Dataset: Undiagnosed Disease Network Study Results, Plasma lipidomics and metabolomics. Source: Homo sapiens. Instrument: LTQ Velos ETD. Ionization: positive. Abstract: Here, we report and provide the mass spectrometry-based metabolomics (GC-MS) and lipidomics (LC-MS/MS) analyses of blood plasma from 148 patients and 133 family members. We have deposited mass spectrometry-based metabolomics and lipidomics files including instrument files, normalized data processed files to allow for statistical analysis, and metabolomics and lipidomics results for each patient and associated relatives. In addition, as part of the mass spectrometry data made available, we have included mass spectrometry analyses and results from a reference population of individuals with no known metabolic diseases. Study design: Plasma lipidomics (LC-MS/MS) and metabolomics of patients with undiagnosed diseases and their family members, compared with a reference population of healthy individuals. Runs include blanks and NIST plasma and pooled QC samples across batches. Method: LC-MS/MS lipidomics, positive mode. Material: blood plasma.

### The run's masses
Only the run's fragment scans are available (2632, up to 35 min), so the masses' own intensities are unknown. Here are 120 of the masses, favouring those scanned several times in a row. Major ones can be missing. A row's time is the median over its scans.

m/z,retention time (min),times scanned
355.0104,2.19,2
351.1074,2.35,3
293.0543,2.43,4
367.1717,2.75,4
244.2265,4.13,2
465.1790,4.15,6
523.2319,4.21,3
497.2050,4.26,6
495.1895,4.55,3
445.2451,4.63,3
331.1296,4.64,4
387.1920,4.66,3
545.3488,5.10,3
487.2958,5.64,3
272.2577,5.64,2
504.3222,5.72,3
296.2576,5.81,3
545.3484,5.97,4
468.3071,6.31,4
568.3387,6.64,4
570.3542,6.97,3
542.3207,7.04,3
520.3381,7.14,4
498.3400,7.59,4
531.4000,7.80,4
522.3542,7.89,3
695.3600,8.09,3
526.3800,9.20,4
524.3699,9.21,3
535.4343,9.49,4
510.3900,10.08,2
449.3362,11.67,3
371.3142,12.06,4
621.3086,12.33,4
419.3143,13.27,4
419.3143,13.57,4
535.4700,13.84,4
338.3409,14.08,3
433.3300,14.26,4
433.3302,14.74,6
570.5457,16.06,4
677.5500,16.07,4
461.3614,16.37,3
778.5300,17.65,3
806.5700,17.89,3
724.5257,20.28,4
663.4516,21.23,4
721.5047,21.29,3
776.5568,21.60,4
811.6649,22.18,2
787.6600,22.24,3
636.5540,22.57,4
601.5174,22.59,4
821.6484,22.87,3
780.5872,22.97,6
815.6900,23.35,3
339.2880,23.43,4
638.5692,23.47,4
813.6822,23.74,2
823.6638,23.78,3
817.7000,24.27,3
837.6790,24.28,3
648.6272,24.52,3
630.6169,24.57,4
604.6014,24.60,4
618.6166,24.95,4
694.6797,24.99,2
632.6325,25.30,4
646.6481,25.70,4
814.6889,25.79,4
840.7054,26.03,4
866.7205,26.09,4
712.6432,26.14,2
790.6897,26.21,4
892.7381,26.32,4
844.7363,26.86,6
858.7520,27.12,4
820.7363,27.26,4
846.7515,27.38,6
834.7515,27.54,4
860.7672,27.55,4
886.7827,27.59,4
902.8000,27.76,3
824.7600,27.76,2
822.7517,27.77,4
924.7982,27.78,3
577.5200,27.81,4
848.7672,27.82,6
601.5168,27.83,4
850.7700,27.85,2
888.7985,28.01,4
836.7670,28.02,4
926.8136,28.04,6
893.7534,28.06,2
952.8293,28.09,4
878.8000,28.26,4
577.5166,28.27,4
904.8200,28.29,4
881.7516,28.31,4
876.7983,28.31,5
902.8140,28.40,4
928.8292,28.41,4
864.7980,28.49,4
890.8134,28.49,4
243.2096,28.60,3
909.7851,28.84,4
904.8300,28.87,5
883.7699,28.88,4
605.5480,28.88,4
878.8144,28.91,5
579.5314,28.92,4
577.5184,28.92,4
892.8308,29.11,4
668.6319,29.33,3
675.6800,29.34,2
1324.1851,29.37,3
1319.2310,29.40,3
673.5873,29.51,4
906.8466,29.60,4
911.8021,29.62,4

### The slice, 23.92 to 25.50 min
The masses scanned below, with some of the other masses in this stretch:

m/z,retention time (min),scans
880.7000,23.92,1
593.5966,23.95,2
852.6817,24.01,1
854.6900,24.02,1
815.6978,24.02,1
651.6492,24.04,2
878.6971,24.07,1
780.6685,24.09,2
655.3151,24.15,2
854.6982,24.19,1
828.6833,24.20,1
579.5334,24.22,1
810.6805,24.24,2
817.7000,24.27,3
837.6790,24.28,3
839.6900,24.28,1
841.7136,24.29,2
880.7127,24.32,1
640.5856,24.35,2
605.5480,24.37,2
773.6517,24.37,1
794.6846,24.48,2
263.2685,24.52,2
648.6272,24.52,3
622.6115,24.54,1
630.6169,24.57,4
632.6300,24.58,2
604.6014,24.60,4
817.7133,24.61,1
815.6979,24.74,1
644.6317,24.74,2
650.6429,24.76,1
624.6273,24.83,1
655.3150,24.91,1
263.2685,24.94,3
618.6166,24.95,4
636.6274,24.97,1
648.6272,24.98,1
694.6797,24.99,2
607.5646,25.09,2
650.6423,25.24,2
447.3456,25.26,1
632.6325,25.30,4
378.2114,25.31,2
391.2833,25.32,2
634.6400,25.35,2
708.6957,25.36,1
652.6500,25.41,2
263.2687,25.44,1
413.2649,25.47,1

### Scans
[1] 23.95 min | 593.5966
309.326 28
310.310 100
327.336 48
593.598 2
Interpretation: [M+H]+ of C38H76N2O2; probably CCCCCCCCCCCCCCCCCC(=O)NCCNC(=O)CCCCCCCCCCCCCCCCC or a near isomer. Class: Fatty Acyls.
Peaks:
- 309.326 = C20H41N2+
- 310.310 = C20H40NO+
- 327.336 = C20H43N2O+
- 593.598 = C38H77N2O2+ precursor

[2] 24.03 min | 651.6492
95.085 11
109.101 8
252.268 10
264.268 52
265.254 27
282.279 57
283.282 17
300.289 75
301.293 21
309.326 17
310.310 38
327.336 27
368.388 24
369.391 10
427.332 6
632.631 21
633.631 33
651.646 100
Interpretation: Reads as inorganic or metal-containing ion. A better scan would help confirm this.

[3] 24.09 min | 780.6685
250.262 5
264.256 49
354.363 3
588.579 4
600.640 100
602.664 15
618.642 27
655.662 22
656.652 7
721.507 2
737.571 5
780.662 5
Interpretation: Composition C47H90NO7+; not identified further. A better scan would help confirm this.

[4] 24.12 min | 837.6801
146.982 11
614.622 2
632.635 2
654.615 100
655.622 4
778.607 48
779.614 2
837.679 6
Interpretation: Likely the lipid SM 42:1;O2 (C47H95N2O6P, [M+Na]+).
Peaks:
- 146.982 = C2H5NaO4P+
- 778.607 = C44H86NNaO6P+ (loss of C3H9N)
- 837.679 = C47H95N2NaO6P+ precursor

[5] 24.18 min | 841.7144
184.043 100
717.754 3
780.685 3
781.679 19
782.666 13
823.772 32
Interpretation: Likely the lipid SM 44:2;O2 (C49H97N2O6P, [M+H]+). A better scan would help confirm this.
Peaks:
- 781.679 = C48H94O5P+ (loss of CH4N2O)

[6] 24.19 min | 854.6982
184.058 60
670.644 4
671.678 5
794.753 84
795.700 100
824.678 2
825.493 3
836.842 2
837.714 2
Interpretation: Best ion formula, uncertain: C50H97NO7P+. A better scan would help confirm this.

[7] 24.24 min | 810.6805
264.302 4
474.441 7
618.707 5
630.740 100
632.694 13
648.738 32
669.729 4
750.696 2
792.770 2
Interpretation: Best ion formula, uncertain: C48H92NO8+. A better scan would help confirm this. Much of the strong signal is not assigned to this ion.

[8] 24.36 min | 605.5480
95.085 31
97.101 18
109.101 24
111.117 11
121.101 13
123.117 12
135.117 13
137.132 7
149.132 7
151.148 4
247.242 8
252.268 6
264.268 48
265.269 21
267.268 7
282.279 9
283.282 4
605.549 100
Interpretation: Best ion formula, uncertain: C39H73O4+. Class: Glycerolipids. A better scan would help confirm this.
Peaks:
- 95.085 = C7H11+
- 97.101 = C7H13+
- 109.101 = C8H13+
- 111.117 = C8H15+
- 121.101 = C9H13+
- 123.117 = C9H15+
- 135.117 = C10H15+
- 137.132 = C10H17+
- 149.132 = C11H17+
- 151.148 = C11H19+
- 247.242 = C18H31+
- 267.268 = C18H35O+
- 605.549 = C39H73O4+ precursor

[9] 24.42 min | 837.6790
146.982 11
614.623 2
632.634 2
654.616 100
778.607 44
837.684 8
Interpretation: Likely the lipid SM 42:1;O2 (C47H95N2O6P, [M+Na]+).
Peaks:
- 146.982 = C2H5NaO4P+
- 778.607 = C44H86NNaO6P+ (loss of C3H9N)
- 837.684 = C47H95N2NaO6P+ precursor

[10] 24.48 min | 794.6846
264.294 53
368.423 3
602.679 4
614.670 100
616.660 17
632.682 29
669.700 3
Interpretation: A weak lead: HexCer 42:1;O2, C48H93NO8, [M+H-H2O]+.

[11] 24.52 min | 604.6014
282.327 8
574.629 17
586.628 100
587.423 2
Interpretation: Reads as inorganic or metal-containing ion.

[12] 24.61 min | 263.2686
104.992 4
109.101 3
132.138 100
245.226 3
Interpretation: Best ion formula, uncertain: C14H35N2O2+.
Peaks:
- 132.138 = C7H18NO+

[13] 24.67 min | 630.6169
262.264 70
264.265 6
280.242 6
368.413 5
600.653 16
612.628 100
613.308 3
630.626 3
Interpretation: Best ion formula, uncertain: C42H80NO2+. This ion alone may not settle the call. Much of the strong signal is not assigned to this ion.

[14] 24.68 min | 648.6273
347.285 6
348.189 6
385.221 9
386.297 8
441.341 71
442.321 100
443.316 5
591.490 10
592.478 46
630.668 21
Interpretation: Composition C42H82NO3+; not identified further. A better scan would help confirm this.

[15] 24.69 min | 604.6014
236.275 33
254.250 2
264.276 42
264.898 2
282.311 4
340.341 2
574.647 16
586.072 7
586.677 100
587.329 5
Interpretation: Composition C40H78NO2+; not identified further. A better scan would help confirm this. Much of the strong signal is not assigned to this ion.

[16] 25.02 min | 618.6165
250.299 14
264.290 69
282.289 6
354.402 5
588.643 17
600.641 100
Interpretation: Best ion formula, uncertain: C41H80NO2+. A better scan would help confirm this. Much of the strong signal is not assigned to this ion.

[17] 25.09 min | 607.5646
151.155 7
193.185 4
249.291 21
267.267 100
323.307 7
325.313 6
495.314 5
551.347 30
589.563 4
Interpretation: Best ion formula, uncertain: C39H75O4+.
Peaks:
- 267.267 = C18H35O+

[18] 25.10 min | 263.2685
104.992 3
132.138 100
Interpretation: Best ion formula, uncertain: C14H35N2O2+.
Peaks:
- 132.138 = C7H18NO+

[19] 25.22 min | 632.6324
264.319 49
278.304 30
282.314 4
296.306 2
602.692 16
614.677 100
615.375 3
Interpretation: Composition C42H82NO2+; not identified further. A better scan would help confirm this. Much of the strong signal is not assigned to this ion.

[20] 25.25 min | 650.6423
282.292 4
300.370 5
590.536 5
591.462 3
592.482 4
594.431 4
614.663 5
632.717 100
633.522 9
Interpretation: Composition C42H84NO3+; not identified further. A better scan would help confirm this.

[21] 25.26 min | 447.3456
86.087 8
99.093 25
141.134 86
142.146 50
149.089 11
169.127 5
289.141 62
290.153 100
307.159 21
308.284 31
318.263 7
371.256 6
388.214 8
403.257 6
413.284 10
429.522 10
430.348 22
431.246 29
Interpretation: Best ion formula, uncertain: C28H47O4+. A better scan would help confirm this. Much of the strong signal is not assigned to this ion.

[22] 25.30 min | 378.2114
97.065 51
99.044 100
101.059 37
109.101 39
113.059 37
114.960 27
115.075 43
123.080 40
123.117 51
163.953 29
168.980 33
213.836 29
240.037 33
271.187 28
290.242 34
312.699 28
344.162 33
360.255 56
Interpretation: Best ion formula, uncertain: C17H32NO8+. A better scan would help confirm this.
Candidates for C17H28O8 [M+NH4]+, with the chance of each:
- CC(=O)OCC1OC(OCCCCC(=O)O)C(C)C(C)C1OC(C)=O (18%)
- CCCC(=O)OCC1OC(OC)C(OC(=O)CCC(=O)O)C(C)C1C (3%)
- CC(=O)OCC1OC(OCCCCC(=O)O)C(OC(C)=O)C(C)C1C (3%)
- not listed (76%)
Peaks:
- 97.065 = C6H9O+
- 99.044 = C5H7O2+
- 101.059 = C5H9O2+
- 109.101 = C8H13+
- 113.059 = C6H9O2+
- 115.075 = C6H11O2+
- 123.080 = C8H11O+
- 123.117 = C9H15+

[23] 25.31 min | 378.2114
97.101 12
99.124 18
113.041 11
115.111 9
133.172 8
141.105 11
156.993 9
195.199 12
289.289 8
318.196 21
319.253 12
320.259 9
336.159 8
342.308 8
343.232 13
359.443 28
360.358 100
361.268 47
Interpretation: Best ion formula, uncertain: C17H32NO8+. A better scan would help confirm this.

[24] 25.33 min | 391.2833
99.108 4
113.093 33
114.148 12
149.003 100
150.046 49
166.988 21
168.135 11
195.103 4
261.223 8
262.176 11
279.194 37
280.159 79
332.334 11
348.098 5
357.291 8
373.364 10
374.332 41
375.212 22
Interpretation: Best ion formula, uncertain: C24H39O4+. Much of the strong signal is not assigned to this ion.

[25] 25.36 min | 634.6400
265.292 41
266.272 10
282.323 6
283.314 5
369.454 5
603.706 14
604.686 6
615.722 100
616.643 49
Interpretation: Reads as inorganic or metal-containing ion.

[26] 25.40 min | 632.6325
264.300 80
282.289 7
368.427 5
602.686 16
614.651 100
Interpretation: Best ion formula, uncertain: C42H82NO2+. A better scan would help confirm this. Much of the strong signal is not assigned to this ion.

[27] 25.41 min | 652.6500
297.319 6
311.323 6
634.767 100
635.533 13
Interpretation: Best ion formula, uncertain: C42H84NO3+. What was isolated is the M+2 isotope of that ion.

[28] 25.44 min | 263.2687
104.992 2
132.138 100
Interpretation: Best ion formula, uncertain: C14H35N2O2+.
Peaks:
- 132.138 = C7H18NO+

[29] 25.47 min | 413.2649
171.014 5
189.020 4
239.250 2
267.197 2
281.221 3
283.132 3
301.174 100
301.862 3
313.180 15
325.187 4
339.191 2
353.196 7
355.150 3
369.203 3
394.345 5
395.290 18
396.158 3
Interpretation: Best ion formula, uncertain: C24H38NaO4+. A better scan would help confirm this.

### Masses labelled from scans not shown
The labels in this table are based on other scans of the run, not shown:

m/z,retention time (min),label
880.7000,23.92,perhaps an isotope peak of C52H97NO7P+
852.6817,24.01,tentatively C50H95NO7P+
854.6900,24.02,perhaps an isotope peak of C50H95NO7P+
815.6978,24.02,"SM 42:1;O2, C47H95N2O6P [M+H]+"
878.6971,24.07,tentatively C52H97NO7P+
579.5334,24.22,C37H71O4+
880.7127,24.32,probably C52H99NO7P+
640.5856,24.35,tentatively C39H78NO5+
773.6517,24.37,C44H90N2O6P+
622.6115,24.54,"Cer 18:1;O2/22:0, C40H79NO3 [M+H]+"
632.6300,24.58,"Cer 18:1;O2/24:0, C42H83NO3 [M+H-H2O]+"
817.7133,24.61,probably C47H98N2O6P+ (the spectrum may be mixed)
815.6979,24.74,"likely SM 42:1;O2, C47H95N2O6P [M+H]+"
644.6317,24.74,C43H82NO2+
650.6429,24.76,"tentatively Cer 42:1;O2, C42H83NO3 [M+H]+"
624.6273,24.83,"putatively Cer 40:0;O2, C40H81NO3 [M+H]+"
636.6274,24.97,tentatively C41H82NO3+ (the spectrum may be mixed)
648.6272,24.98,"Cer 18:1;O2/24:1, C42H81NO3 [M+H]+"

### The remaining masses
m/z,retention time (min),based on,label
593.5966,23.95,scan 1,"likely CCCCCCCCCCCCCCCCCC(=O)NCCNC(=O)CCCCCCCCCCCCCCCCC or an isomer, C38H76N2O2 [M+H]+, usually a lab contaminant"
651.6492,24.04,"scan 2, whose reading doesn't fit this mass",unknown
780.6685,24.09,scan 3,probably C47H90NO7+
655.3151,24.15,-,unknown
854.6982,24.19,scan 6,tentatively C50H97NO7P+
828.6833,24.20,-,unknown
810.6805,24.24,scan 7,tentatively C48H92NO8+ (the spectrum may be mixed)
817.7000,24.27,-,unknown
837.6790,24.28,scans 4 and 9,"likely SM 42:1;O2, C47H95N2O6P [M+Na]+"
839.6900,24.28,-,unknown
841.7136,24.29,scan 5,"likely SM 44:2;O2, C49H97N2O6P [M+H]+"
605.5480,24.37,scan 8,tentatively C39H73O4+
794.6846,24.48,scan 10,"tentatively HexCer 42:1;O2, C48H93NO8 [M+H-H2O]+"
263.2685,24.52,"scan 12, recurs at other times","tentatively C14H35N2O2+ (perhaps background, or a peak's tail)"
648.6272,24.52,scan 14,probably C42H82NO3+
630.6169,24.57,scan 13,tentatively C42H80NO2+ (the spectrum may be mixed)
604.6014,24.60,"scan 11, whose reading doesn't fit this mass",unknown
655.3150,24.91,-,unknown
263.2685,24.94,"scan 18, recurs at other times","tentatively C14H35N2O2+ (perhaps background, or a peak's tail)"
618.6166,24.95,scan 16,tentatively C41H80NO2+ (the spectrum may be mixed)
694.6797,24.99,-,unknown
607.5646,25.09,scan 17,tentatively C39H75O4+
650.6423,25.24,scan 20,probably C42H84NO3+
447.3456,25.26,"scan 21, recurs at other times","tentatively C28H47O4+ (the spectrum may be mixed) (perhaps background, or a peak's tail)"
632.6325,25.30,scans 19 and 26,probably C42H82NO2+ (the spectrum may be mixed)
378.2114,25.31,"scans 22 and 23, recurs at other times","tentatively C17H32NO8+ (perhaps background, or a peak's tail)"
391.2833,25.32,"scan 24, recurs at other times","tentatively C24H39O4+ (the spectrum may be mixed) (perhaps background, or a peak's tail)"
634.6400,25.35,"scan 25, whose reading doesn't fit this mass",unknown
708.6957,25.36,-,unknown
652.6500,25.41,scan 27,perhaps an isotope peak of C42H84NO3+
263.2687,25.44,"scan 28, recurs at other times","tentatively C14H35N2O2+ (perhaps background, or a peak's tail)"
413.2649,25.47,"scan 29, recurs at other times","tentatively C24H38NaO4+ (perhaps background, or a peak's tail)"